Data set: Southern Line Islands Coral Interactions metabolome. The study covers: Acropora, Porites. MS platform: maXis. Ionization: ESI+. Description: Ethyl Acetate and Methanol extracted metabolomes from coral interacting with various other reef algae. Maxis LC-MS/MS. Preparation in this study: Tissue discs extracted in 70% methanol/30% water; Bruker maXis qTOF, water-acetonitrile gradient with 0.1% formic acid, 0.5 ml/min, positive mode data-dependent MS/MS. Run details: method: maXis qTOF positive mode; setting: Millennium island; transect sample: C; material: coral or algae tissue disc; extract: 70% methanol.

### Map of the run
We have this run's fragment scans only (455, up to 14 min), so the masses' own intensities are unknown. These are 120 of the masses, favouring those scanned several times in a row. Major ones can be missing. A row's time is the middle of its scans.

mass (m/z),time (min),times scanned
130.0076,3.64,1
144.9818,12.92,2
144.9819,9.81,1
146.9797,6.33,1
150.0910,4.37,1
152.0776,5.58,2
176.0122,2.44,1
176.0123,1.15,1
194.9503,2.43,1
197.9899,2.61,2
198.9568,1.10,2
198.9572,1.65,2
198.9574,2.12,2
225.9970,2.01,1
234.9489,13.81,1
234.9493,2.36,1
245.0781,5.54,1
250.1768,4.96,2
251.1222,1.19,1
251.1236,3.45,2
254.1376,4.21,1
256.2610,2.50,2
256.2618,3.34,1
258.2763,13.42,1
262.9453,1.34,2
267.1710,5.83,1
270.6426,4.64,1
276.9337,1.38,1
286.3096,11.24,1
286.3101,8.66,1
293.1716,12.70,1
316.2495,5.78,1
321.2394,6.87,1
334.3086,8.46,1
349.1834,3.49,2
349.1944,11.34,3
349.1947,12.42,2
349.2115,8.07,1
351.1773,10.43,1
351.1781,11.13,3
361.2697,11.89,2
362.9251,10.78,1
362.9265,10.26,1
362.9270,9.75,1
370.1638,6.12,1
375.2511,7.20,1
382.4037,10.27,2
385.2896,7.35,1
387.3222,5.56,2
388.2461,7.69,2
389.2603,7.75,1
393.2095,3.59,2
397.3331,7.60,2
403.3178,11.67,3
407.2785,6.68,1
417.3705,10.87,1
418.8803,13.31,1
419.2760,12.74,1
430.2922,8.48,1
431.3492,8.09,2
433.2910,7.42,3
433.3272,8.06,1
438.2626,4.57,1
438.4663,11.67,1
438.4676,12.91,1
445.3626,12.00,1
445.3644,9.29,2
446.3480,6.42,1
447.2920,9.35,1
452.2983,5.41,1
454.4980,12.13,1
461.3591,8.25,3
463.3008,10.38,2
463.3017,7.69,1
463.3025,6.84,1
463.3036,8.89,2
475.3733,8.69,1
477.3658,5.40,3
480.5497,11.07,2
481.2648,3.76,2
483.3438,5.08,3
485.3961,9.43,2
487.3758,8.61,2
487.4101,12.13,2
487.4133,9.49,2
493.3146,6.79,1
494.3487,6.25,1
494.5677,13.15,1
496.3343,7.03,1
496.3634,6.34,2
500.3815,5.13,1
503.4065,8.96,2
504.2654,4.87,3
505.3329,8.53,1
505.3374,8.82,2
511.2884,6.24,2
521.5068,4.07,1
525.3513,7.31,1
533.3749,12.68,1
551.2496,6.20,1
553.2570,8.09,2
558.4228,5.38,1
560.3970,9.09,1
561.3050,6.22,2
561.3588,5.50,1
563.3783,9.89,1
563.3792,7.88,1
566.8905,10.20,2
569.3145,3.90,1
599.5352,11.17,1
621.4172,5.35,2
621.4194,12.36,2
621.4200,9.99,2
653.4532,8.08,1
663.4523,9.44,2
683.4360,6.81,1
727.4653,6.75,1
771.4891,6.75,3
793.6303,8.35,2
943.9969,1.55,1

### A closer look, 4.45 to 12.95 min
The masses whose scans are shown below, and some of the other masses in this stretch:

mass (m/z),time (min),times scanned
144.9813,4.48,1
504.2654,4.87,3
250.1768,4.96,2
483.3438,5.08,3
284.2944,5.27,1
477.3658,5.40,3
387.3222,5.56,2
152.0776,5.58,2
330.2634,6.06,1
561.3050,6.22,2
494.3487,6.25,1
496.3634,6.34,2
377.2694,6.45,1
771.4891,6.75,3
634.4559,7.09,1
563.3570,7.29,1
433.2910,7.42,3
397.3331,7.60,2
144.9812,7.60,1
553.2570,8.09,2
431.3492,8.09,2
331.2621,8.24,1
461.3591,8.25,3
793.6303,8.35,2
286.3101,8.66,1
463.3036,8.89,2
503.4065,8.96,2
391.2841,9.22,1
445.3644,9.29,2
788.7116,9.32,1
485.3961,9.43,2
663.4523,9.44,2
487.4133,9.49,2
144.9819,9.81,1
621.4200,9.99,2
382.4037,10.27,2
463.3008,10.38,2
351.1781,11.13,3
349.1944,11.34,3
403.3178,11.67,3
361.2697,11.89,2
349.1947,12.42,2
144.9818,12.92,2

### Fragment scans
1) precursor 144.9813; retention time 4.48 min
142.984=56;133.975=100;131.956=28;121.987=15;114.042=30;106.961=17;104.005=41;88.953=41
Ion formula probably C2H7ClO3P+. Some main peaks are unassigned, so the spectrum may be mixed.

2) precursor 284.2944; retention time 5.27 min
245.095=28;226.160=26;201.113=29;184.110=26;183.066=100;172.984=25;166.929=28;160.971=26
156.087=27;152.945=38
Ion formula probably C18H38NO+. Some main peaks are unassigned, so the spectrum may be mixed.

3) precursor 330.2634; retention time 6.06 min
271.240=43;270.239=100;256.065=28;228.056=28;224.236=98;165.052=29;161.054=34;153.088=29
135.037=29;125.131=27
Ion formula probably C18H36NO4+. Some main peaks are unassigned, so the spectrum may be mixed.

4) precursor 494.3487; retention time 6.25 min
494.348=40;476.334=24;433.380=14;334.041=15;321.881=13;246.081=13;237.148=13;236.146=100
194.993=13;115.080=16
Ion formula probably C28H48NO6+. Some main peaks are unassigned, so the spectrum may be mixed.

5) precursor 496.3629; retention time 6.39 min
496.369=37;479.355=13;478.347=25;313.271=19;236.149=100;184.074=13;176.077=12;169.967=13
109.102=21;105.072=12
Ion formula probably C28H50NO6+. (p = 0.61).
Peak assignments:
313.271 C19H37O3+ (C9H13NO3 lost)
236.149 C10H22NO5+
109.102 C8H13+

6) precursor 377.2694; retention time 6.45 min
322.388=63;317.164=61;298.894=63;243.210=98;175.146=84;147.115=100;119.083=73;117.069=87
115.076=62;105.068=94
Ion formula probably C23H37O4+. Some main peaks are unassigned, so the spectrum may be mixed.

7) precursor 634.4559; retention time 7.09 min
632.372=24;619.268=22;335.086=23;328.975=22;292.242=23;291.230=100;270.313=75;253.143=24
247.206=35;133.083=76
The ion is C33H64NO10+. (p = 0.90).
Peak assignments:
291.230 C19H31O2+
270.313 C18H40N+
253.143 C14H21O4+
247.206 C17H27O+

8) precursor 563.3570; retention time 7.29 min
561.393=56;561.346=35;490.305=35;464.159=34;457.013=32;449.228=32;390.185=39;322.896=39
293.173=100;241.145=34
Ion formula probably C30H52NaO8+. A better scan would help confirm this. Some main peaks are unassigned, so the spectrum may be mixed.

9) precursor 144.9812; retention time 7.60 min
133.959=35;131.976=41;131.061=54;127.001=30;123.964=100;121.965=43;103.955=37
Likely inorganic or metal-containing ion. (p = 0.80)

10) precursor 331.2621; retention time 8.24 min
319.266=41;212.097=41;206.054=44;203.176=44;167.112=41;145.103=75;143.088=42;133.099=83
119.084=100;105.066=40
Ion formula probably C22H35O2+. A better scan would help confirm this. Some main peaks are unassigned, so the spectrum may be mixed.

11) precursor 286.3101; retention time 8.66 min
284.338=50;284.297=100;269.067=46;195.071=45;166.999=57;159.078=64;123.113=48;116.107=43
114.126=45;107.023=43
Ion formula probably C18H40NO+. Some main peaks are unassigned, so the spectrum may be mixed.

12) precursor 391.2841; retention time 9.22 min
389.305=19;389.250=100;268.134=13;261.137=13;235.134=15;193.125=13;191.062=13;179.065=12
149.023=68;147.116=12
Ion formula probably C24H39O4+. A better scan would help confirm this. Some main peaks are unassigned, so the spectrum may be mixed.

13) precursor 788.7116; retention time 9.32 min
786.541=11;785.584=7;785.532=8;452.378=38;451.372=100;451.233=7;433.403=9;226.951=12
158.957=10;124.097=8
Ion formula probably C50H94NO5+. Some main peaks are unassigned, so the spectrum may be mixed.

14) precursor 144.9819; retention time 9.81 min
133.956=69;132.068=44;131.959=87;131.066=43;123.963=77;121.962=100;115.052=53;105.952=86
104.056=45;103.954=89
Likely inorganic or metal-containing ion. (p = 0.80)

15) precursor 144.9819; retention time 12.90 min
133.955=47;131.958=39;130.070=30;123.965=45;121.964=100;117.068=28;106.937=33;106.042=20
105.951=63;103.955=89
Likely inorganic or metal-containing ion. (p = 0.80)

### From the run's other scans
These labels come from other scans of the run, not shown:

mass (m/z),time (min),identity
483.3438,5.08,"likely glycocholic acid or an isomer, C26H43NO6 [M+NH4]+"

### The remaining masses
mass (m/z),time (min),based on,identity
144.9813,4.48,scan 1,tentatively C2H7ClO3P+ (the spectrum may be mixed)
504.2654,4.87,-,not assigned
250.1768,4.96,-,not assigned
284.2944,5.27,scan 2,tentatively C18H38NO+ (the spectrum may be mixed)
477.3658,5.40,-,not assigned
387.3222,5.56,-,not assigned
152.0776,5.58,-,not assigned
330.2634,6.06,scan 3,tentatively C18H36NO4+ (the spectrum may be mixed)
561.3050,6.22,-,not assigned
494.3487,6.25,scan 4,tentatively C28H48NO6+ (the spectrum may be mixed)
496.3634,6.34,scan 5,tentatively C28H50NO6+
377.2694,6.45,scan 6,tentatively C23H37O4+ (the spectrum may be mixed)
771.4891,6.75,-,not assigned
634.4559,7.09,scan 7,C33H64NO10+
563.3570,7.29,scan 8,tentatively C30H52NaO8+ (the spectrum may be mixed)
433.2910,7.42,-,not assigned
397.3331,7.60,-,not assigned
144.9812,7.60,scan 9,probably an inorganic or metal-containing ion
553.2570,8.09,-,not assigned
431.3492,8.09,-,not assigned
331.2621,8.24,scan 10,tentatively C22H35O2+ (the spectrum may be mixed)
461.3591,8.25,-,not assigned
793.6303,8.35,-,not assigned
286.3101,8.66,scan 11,tentatively C18H40NO+ (the spectrum may be mixed)
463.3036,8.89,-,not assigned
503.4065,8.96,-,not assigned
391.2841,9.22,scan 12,tentatively C24H39O4+ (the spectrum may be mixed)
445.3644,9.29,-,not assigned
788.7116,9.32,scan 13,tentatively C50H94NO5+ (the spectrum may be mixed)
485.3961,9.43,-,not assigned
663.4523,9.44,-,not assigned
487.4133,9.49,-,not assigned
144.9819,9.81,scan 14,probably an inorganic or metal-containing ion
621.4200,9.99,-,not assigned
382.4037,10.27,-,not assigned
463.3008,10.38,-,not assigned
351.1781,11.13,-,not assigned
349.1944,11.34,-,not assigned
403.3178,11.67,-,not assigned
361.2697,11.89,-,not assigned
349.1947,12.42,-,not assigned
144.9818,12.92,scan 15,probably an inorganic or metal-containing ion